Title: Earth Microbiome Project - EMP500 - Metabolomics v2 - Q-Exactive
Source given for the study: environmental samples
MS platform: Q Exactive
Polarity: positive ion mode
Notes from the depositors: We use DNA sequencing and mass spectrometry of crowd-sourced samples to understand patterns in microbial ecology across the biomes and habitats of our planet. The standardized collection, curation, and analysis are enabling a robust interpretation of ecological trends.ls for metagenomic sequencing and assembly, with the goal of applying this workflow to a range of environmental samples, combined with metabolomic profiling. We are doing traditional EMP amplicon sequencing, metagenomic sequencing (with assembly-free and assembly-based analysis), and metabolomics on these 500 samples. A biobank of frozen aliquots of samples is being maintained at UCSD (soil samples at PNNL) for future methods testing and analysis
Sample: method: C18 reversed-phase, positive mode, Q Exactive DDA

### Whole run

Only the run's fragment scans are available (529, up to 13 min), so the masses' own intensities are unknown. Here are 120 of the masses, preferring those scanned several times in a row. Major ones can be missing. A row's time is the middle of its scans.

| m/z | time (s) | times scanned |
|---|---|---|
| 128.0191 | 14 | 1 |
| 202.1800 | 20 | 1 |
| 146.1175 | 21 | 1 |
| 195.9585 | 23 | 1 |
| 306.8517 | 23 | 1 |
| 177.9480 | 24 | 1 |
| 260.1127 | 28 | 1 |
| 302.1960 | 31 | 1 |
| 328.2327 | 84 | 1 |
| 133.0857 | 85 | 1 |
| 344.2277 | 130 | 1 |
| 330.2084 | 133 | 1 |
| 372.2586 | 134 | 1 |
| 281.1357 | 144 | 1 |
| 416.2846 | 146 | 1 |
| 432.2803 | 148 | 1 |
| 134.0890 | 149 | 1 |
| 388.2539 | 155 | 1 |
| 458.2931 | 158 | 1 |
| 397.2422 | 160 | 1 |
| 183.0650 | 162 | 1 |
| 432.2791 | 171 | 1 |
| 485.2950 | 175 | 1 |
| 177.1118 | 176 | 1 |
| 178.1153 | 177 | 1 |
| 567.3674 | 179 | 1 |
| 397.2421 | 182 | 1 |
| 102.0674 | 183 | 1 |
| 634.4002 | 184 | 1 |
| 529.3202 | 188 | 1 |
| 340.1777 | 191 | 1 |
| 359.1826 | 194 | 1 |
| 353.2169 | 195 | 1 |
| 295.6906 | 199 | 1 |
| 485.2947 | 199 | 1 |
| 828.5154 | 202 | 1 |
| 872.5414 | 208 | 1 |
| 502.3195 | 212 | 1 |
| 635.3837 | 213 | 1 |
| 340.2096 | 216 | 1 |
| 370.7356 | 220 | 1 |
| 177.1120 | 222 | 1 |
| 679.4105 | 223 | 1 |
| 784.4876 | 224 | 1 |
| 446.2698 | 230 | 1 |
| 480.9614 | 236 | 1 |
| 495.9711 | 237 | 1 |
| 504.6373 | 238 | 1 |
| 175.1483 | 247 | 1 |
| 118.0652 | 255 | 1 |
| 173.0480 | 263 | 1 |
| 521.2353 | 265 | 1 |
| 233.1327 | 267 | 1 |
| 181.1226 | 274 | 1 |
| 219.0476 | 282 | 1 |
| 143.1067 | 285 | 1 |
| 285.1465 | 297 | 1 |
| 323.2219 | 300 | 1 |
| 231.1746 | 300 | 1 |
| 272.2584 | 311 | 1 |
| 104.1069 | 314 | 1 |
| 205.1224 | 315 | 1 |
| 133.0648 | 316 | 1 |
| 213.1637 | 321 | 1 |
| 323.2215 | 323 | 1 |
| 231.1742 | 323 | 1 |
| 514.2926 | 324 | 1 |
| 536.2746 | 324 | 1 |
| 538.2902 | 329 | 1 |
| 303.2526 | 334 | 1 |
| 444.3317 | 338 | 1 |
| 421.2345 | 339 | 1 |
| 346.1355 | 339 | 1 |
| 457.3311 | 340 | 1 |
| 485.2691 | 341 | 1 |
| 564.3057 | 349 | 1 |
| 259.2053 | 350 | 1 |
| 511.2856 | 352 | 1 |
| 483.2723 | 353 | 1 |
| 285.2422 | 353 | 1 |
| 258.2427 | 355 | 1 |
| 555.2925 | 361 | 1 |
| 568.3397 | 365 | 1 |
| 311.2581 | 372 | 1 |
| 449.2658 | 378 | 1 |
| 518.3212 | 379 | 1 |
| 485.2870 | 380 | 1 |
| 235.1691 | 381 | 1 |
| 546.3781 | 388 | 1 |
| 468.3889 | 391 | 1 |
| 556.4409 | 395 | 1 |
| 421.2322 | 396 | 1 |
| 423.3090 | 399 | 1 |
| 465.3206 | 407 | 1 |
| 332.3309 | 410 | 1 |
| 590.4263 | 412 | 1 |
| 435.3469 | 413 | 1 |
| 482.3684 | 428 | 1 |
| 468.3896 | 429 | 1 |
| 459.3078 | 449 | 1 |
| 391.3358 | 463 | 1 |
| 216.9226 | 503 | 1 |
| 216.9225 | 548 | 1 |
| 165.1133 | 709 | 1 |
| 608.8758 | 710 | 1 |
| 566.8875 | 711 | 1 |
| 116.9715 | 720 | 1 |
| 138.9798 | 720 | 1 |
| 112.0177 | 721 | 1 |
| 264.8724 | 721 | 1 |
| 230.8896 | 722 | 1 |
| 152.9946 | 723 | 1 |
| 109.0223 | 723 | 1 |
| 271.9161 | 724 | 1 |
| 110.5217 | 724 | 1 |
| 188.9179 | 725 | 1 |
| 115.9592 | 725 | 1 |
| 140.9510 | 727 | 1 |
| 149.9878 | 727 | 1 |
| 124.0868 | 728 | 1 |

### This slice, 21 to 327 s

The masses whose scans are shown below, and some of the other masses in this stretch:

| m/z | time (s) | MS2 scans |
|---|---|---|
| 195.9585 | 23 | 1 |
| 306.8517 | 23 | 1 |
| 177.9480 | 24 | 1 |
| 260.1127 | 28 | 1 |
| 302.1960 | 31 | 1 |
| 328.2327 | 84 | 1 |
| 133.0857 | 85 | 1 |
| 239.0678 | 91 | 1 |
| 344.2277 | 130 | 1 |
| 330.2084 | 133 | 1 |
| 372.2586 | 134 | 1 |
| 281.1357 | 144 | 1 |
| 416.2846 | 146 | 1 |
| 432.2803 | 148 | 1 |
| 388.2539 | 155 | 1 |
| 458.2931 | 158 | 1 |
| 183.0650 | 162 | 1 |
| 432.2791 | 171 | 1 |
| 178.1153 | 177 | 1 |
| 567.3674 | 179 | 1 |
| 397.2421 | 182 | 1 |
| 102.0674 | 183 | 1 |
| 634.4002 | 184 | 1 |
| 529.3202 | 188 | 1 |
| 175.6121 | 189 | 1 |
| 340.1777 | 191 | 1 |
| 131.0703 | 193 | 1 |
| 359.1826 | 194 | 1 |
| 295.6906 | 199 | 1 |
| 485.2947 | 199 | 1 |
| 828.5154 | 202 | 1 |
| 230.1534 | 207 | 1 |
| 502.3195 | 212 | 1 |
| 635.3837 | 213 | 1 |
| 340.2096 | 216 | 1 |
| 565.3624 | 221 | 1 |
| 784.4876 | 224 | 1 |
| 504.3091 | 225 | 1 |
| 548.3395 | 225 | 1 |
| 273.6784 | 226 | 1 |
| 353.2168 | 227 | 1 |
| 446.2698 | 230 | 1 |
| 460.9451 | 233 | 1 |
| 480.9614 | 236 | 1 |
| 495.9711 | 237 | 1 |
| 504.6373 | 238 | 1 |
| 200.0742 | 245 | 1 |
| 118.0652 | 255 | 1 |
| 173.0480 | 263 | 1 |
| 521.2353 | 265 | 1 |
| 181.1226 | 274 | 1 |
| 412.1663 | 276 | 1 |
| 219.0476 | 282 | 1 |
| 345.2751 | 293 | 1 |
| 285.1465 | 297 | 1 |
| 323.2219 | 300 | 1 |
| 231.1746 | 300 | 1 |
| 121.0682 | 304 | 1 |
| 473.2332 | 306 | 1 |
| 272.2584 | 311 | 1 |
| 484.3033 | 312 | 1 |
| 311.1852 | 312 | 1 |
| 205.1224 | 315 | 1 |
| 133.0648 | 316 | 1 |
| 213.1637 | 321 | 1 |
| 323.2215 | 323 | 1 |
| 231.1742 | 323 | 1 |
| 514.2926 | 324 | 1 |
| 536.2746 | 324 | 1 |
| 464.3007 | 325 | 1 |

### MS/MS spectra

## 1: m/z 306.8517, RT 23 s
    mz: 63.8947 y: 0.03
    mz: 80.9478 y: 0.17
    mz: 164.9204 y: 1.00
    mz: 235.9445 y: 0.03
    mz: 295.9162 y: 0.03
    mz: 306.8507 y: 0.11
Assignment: Likely inorganic or metal-containing ion.

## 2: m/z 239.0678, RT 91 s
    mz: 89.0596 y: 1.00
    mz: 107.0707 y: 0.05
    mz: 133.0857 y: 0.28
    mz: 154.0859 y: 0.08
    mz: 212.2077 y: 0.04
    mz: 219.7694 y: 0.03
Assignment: Candidate ion formulas, none certain: C8H16O6P+, score 0.63. If right, neutral C8H15O6P, [M+H]+. Under C8H16O6P+: assigned ions: 133.0857 C6H13O3+, 107.0707 C4H11O3+, 89.0596 C4H9O2+.

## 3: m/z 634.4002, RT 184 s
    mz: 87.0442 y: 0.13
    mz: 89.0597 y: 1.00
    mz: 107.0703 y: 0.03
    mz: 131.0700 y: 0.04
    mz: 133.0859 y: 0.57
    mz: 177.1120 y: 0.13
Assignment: Likely formula C28H56O14 ([M+NH4]+, ion C28H60NO14+).
Peak assignments:
  177.1120: C8H17O4+
  133.0859: C6H13O3+
  89.0597: C4H9O2+
  87.0442: C4H7O2+
Structure candidates, most likely first:
  CC(C)(C)OC(=O)COCCOCCOCCOCCOCCOCCOCCOCCOCCOCCOCCO as [M+NH4]+ (10%)
  NCCOCCOCCOCCOCCOCCOCCOCCOCCOCCOCCOCCOCCOCCO as [M+H]+ (5%)
  C=COCCOCCOCCOCCOCCOCCOCCOCCOCCOCCOCCOCCOCCO as [M+NH4]+ (in silico) (5%)
  none of these (80%)

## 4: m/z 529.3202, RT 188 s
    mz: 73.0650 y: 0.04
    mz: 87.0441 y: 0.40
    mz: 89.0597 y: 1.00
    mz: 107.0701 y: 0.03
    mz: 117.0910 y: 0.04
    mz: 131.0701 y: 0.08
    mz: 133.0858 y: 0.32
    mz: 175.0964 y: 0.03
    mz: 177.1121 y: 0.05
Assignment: Ion formula C24H49O12+; adduct and structure open.
Peak assignments:
  177.1121: C8H17O4+
  133.0858: C6H13O3+
  131.0701: C6H11O3+
  89.0597: C4H9O2+
  87.0441: C4H7O2+
  73.0650: C4H9O+
Structure candidates, most likely first:
  dodecaethylene glycol, OCCOCCOCCOCCOCCOCCOCCOCCOCCOCCOCCOCCO as [M+H-H2O]+ (25%)
  C=COCCOCCOCCOCCOCCOCCOCCOCCOCCOCCOCCO as [M+H]+ (23%)
  CCOCCOCCOCCOCCOCCOCCOCCOCCOCCOCCC(=O)OC as [M+H]+ (9%)
  18-Crown-6, C1COCCOCCOCCOCCOCCO1 as [2M+H]+ (4%)
  C1COCCOCCOCCOCCOCCOCCOCCOCCOCCOCCOCCO1 as [M+H]+ (3%)
  none of these (36%)

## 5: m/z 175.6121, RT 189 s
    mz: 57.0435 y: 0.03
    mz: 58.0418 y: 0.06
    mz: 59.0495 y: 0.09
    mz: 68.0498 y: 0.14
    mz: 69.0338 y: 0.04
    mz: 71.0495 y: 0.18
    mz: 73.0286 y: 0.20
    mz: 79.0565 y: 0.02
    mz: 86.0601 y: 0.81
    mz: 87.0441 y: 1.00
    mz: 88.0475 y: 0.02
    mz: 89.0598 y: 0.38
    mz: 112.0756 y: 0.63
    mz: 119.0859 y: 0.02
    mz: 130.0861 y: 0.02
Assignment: Unknown.

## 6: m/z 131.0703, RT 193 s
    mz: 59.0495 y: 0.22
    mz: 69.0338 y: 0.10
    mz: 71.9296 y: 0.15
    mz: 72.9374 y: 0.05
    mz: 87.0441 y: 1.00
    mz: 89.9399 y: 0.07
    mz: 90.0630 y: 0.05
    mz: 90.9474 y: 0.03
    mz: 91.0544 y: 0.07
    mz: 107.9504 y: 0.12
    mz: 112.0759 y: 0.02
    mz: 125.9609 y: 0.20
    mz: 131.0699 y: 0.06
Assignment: Ion formula C6H11O3+; adduct and structure open. This ion alone may not settle the call.
Peak assignments:
  131.0699: precursor
  87.0441: C4H7O2+ (loss of C2H4O)
  69.0338: C4H5O+ (loss of C2H6O2)
  59.0495: C3H7O+ (loss of C3H4O2)

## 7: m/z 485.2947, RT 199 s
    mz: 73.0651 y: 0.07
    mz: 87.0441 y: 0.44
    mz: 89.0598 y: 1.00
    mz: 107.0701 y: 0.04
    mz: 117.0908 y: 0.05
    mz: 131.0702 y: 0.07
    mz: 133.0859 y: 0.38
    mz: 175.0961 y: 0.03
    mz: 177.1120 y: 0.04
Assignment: Ion formula C22H45O11+; adduct and structure open.
Peak assignments:
  177.1120: C8H17O4+
  133.0859: C6H13O3+
  131.0702: C6H11O3+
  117.0908: C6H13O2+
  89.0598: C4H9O2+
  87.0441: C4H7O2+
  73.0651: C4H9O+

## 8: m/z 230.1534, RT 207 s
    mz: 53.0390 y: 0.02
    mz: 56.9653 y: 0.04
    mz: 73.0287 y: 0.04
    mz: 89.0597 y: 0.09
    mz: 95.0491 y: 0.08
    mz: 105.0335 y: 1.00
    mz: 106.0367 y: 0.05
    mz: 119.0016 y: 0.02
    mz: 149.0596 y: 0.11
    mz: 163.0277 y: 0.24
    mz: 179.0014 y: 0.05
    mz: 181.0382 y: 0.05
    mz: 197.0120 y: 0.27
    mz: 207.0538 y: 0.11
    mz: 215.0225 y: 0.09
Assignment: Low-mass fragments fit 95.0491 C6H7O+. Candidate ion formulas, none certain: C15H20NO+, score 0.32.

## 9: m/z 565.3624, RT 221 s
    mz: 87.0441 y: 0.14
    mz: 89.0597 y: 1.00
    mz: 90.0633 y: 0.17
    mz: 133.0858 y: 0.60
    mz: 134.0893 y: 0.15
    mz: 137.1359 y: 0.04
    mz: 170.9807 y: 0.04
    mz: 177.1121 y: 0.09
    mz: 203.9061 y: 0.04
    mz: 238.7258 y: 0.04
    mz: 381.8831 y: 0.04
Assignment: [M+NH4]+ of C24H50O13, probably dodecaethylene glycol, OCCOCCOCCOCCOCCOCCOCCOCCOCCOCCOCCOCCO. Likely class: Organooxygen compounds. The selected precursor is its M+1 isotope peak.

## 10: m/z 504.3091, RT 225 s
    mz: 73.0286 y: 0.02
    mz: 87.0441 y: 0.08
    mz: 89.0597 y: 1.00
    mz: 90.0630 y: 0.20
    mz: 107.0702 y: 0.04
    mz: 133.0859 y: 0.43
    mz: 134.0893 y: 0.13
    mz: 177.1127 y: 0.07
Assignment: [M+H]+ of C22H46O12, probably undecaethylene glycol, OCCOCCOCCOCCOCCOCCOCCOCCOCCOCCOCCO. Likely class: Organooxygen compounds. The selected precursor is its M+1 isotope peak.

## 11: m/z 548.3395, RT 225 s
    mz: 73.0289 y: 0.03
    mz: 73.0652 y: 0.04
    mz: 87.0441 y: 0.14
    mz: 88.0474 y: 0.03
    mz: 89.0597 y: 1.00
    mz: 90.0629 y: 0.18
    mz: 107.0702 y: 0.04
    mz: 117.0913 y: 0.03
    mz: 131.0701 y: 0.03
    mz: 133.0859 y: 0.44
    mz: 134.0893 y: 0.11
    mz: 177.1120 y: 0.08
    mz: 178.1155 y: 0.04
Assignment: Low-mass fragments fit 133.0859 C6H13O3+, 89.0597 C4H9O2+, 87.0441 C4H7O2+. Often a marker: 133.0859 (polyethylene glycol unit), 89.0597 (polyethylene glycol unit); isomers are possible.

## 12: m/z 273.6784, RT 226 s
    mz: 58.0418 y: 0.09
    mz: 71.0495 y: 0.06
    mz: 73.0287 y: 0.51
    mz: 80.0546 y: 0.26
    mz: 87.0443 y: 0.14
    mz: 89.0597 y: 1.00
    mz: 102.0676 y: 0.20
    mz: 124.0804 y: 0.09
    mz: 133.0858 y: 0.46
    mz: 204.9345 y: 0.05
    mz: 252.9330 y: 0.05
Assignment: Low-mass fragments fit 73.0287 C3H5O2+, 71.0495 C4H7O+.

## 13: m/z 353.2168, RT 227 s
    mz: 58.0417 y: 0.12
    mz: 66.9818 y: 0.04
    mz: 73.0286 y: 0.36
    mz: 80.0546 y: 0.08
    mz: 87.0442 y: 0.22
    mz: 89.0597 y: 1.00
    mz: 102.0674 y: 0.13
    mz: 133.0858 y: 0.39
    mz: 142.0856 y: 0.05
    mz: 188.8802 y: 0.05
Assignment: Ion formula C16H33O8+; adduct and structure open.
Peak assignments:
  133.0858: C6H13O3+
  89.0597: C4H9O2+
  87.0442: C4H7O2+
  73.0286: C3H5O2+
Structure candidates, most likely first:
  Octaethylene glycol, OCCOCCOCCOCCOCCOCCOCCOCCO as [M+H-H2O]+ (40%)
  1,4,7,10,13,16,19,22-octaoxacyclotetracosane, C1COCCOCCOCCOCCOCCOCCOCCO1 as [M+H]+ (39%)
  none of these (21%)

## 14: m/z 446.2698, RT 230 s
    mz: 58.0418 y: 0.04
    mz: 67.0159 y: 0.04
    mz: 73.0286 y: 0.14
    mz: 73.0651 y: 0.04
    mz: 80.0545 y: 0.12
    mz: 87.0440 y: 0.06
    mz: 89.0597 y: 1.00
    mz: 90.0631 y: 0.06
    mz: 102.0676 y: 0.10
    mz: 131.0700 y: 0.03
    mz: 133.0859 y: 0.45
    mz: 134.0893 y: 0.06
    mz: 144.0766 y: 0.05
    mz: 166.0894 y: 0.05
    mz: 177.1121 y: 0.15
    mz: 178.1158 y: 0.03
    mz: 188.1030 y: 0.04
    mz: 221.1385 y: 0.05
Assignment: Low-mass fragments fit 133.0859 C6H13O3+, 89.0597 C4H9O2+, 87.0440 C4H7O2+, 73.0286 C3H5O2+. Often a marker: 133.0859 (polyethylene glycol unit), 89.0597 (polyethylene glycol unit); isomers are possible.

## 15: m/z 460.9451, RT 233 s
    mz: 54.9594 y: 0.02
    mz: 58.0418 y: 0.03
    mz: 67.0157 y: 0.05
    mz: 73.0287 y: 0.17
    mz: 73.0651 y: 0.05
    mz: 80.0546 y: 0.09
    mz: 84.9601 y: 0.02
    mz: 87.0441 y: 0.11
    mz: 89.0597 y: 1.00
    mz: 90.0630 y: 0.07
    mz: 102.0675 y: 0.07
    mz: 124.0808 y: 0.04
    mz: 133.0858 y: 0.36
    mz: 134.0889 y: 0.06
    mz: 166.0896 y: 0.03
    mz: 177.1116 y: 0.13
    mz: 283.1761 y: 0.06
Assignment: Low-mass fragments fit 133.0858 C6H13O3+, 89.0597 C4H9O2+, 87.0441 C4H7O2+, 73.0651 C4H9O+, 73.0287 C3H5O2+. Often a marker: 133.0858 (polyethylene glycol unit), 89.0597 (polyethylene glycol unit); isomers are possible.

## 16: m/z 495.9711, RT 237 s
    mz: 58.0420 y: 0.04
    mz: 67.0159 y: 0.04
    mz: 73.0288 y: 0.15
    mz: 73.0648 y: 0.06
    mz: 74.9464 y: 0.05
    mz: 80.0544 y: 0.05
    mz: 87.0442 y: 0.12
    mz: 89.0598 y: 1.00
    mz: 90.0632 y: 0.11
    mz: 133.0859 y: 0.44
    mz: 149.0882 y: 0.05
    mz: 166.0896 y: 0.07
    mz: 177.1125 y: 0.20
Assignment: Low-mass fragments fit 133.0859 C6H13O3+, 89.0598 C4H9O2+, 87.0442 C4H7O2+, 73.0648 C4H9O+, 73.0288 C3H5O2+. Often a marker: 133.0859 (polyethylene glycol unit), 89.0598 (polyethylene glycol unit); isomers are possible.

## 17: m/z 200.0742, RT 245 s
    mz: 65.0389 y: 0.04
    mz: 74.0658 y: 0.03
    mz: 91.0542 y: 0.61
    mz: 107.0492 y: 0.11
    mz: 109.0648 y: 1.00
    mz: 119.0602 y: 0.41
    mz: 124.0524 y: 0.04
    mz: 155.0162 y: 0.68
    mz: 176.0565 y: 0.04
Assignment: Ion formula C9H14NO2S+; adduct and structure open. Likely class: Benzene and substituted derivatives.
Peak assignments:
  155.0162: C7H7O2S+ (loss of C2H7N)
  109.0648: C7H9O+ (loss of C2H5NOS)
  107.0492: C7H7O+ (loss of C2H7NOS)
  91.0542: C7H7+ (loss of C2H7NO2S)
  65.0389: C5H5+ (loss of C4H9NO2S)

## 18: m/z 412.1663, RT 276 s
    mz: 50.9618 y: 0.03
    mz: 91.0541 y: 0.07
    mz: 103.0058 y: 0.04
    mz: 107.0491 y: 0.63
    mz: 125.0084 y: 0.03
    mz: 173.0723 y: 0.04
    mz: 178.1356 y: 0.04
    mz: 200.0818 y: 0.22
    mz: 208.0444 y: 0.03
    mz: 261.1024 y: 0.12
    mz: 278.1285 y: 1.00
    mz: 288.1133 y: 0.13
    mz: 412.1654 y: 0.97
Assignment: Coelenteramide, C25H21N3O3, [M+H]+, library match (level 2). SMILES O=C(Cc1ccc(O)cc1)Nc1ncc(-c2ccc(O)cc2)nc1Cc1ccccc1. Belongs to Benzenoids / Benzene and substituted derivatives.
Peak assignments:
  412.1654: precursor
  288.1133: C18H14N3O+ (loss of C7H8O2)
  278.1285: C17H16N3O+ from *Nc1ncc(-c2ccc(O)cc2)nc1Cc1ccccc1
  261.1024: C17H13N2O+ from *c1ncc(-c2ccc(O)cc2)nc1Cc1ccccc1
  200.0818: C11H10N3O+
  107.0491: C7H7O+ hydroxybenzyl
  91.0541: C7H7+ benzyl/tropylium

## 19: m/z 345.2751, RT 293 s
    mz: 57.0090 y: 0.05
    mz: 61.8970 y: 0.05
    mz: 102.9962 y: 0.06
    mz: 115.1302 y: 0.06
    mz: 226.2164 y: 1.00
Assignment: Likely formula C18H36N2O4 ([M+H]+, ion C18H37N2O4+).
Peak assignments:
  226.2164: C14H28NO+ (loss of C4H9NO3)
Structure candidates for C18H36N2O4 [M+H]+, most likely first:
  CCCCCCCCCCCC(=O)NCCN(CCO)CC(=O)O (42%)
  none of these (58%)

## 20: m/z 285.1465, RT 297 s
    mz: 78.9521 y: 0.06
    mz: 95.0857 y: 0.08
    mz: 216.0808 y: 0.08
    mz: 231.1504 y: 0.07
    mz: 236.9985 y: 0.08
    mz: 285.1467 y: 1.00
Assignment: Ion formula C16H22NaO3+; adduct and structure open. This ion alone may not settle the call.

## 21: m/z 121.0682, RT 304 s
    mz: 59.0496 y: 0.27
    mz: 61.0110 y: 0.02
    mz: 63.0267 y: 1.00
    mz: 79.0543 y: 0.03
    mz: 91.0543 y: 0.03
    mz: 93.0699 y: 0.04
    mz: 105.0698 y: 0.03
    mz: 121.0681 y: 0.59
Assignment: Likely formula C5H13OS ([M]+, ion C5H13OS+).
Peak assignments:
  121.0681: precursor
  63.0267: C2H7S+ (loss of C3H6O)
  59.0496: C3H7O+ (loss of C2H6S)
Structure candidates for C5H13OS [M]+, most likely first:
  2-hydroxypropyl(dimethyl)sulfanium, CC(O)C[S+](C)C (15%)
  CCC(O)[S+](C)C (in silico) (6%)
  CC(CO)[S+](C)C (in silico) (6%)
  3-hydroxypropyl(dimethyl)sulfanium, C[S+](C)CCCO (3%)
  none of these (70%)

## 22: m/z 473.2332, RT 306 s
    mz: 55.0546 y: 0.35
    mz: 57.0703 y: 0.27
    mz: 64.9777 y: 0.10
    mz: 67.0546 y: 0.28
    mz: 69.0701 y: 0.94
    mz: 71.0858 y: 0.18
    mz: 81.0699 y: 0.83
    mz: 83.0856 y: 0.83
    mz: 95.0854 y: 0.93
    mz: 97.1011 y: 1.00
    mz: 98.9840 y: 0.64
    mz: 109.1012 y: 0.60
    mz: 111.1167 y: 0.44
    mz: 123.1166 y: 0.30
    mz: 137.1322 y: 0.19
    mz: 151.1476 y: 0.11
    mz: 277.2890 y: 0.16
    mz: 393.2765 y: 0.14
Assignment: Neutral losses: SO3 to 393.2765. Low-mass fragments fit 151.1476 C11H19+, 137.1322 C10H17+, 123.1166 C9H15+, 111.1167 C8H15+, 109.1012 C8H13+, 97.1011 C7H13+, 95.0854 C7H11+, 83.0856 C6H11+, 81.0699 C6H9+, 71.0858 C5H11+, 69.0701 C5H9+, 67.0546 C5H7+, 57.0703 C4H9+, 55.0546 C4H7+. Candidate ion formulas, none certain: C25H38NaO5S+, score 0.10.

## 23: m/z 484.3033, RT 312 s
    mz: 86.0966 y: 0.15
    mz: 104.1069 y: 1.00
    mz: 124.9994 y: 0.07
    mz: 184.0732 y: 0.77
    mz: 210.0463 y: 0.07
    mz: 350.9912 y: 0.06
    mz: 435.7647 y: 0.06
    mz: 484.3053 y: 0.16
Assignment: A weak lead: LPC 14:0;O, C22H46NO8P, [M+H]+.
Peak assignments:
  484.3053: precursor
  184.0732: C5H15NO4P+
  124.9994: C2H6O4P+
  104.1069: C5H14NO+
  86.0966: C5H12N+

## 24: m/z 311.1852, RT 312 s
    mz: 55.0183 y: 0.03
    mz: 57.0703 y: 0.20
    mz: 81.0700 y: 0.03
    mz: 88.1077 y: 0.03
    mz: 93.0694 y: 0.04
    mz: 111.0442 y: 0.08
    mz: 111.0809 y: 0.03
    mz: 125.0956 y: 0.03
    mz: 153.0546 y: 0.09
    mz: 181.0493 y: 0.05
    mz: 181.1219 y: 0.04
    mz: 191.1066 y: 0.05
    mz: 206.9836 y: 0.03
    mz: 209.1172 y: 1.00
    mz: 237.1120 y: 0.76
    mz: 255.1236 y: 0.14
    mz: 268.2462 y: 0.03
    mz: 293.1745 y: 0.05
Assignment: Ion formula C17H27O5+; adduct and structure open.
Peak assignments:
  293.1745: C17H25O4+ (loss of H2O)
  255.1236: C13H19O5+ (loss of C4H8)
  237.1120: C13H17O4+ (loss of C4H10O)
  209.1172: C12H17O3+ (loss of C5H10O2)
  191.1066: C12H15O2+ (loss of C5H12O3)
  181.0493: C9H9O4+ (loss of C8H18O)
  153.0546: C8H9O3+ (loss of C9H18O2)
  111.0442: C6H7O2+
  57.0703: C4H9+

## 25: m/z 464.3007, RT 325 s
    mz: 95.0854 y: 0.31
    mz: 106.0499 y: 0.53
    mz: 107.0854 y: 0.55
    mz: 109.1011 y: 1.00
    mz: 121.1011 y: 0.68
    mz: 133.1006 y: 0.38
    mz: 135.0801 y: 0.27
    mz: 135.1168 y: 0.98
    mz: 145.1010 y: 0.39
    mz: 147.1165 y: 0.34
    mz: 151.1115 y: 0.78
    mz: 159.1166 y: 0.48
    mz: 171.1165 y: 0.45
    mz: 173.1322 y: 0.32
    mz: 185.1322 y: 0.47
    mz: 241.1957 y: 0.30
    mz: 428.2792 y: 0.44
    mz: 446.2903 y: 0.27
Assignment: Ion formula C26H42NO6+; adduct and structure open.
Peak assignments:
  446.2903: C26H40NO5+ (loss of H2O)
  428.2792: C26H38NO4+ (loss of 2 H2O)
  241.1957: C18H25+
  185.1322: C14H17+
  173.1322: C13H17+
  171.1165: C13H15+
  159.1166: C12H15+
  151.1115: C10H15O+
  147.1165: C11H15+
  145.1010: C11H13+
  135.1168: C10H15+
  135.0801: C9H11O+
  133.1006: C10H13+
  121.1011: C9H13+
  109.1011: C8H13+
  107.0854: C8H11+
  106.0499: C3H8NO3+
  95.0854: C7H11+

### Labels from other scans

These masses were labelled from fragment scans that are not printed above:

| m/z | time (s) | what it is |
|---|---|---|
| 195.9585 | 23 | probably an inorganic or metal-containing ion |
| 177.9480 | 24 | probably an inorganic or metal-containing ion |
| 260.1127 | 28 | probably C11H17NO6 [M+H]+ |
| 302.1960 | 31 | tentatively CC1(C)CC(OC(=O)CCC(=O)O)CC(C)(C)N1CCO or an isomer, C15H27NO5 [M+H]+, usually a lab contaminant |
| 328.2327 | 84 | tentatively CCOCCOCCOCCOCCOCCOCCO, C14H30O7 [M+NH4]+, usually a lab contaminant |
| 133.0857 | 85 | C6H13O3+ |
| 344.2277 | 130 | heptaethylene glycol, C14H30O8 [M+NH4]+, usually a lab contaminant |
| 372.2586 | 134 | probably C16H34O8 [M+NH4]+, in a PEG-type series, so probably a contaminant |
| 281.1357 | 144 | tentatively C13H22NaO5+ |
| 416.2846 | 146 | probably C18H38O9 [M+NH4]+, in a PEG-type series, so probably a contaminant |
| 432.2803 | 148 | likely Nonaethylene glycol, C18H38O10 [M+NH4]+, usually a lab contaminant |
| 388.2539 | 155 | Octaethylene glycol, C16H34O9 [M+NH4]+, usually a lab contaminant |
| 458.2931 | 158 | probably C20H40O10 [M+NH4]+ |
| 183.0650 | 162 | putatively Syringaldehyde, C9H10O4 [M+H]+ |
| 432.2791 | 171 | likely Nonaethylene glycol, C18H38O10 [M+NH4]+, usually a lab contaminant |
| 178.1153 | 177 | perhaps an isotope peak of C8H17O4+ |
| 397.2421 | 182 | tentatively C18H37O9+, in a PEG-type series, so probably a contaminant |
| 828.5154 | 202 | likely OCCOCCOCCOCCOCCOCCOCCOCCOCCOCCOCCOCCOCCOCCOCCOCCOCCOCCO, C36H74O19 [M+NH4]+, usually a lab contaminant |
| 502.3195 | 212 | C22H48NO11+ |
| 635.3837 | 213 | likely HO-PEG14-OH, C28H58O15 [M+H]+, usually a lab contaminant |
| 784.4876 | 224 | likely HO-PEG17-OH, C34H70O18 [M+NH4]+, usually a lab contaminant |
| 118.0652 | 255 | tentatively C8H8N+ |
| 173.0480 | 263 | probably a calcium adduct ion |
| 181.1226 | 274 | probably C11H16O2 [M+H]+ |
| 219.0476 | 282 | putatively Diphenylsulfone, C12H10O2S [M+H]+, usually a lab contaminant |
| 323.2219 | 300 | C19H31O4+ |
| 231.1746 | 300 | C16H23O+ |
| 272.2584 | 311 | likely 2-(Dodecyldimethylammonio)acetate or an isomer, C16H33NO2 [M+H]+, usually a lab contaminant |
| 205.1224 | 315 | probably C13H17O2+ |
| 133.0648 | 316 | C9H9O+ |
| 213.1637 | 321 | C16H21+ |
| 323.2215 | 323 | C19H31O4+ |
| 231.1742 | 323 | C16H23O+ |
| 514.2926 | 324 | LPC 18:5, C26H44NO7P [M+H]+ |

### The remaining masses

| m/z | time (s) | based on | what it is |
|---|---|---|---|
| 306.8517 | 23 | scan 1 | probably an inorganic or metal-containing ion |
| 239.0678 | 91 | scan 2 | not assigned |
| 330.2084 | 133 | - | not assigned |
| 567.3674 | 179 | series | probably a PEG-type polymer or detergent, one of a series 44.026 Da apart in neutral mass |
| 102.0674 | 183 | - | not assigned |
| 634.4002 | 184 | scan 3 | probably C28H56O14 [M+NH4]+ |
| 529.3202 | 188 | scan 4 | C24H49O12+, in a PEG-type series, so probably a contaminant |
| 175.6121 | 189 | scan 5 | not assigned |
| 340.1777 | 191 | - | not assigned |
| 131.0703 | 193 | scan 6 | probably C6H11O3+ |
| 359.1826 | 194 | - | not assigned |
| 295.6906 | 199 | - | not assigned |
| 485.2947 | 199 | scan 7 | C22H45O11+, in a PEG-type series, so probably a contaminant |
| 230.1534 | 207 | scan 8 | not assigned |
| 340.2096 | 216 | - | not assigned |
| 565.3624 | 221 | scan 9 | perhaps an isotope peak of C24H54NO13+ |
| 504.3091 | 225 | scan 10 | perhaps an isotope peak of C22H47O12+ |
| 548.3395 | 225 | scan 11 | not assigned |
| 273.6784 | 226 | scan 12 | not assigned |
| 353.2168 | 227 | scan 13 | C16H33O8+, in a PEG-type series, so probably a contaminant |
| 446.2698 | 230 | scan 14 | not assigned |
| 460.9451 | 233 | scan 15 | not assigned |
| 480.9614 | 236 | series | probably a PEG-type polymer or detergent, one of a series 44.026 Da apart in neutral mass |
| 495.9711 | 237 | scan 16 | not assigned |
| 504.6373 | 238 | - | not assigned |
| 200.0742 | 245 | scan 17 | C9H14NO2S+ |
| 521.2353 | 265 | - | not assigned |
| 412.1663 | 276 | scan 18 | putatively Coelenteramide, C25H21N3O3 [M+H]+ |
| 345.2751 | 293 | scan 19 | probably C18H36N2O4 [M+H]+ |
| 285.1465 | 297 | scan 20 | probably C16H22NaO3+ |
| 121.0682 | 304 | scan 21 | probably C5H13OS [M]+ |
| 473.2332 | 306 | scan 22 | not assigned |
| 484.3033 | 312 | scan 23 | tentatively LPC 14:0;O, C22H46NO8P [M+H]+ |
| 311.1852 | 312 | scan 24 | C17H27O5+ |
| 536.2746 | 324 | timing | probably [M+Na]+ of the molecule that gives 514.2926 (LPC 18:5) |
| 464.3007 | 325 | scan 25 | C26H42NO6+ |

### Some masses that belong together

- At 324 s, 2 masses probably come from one molecule, LPC 18:5 (C26H44NO7P): 514.2926 [M+H]+ and 536.2746 [M+Na]+.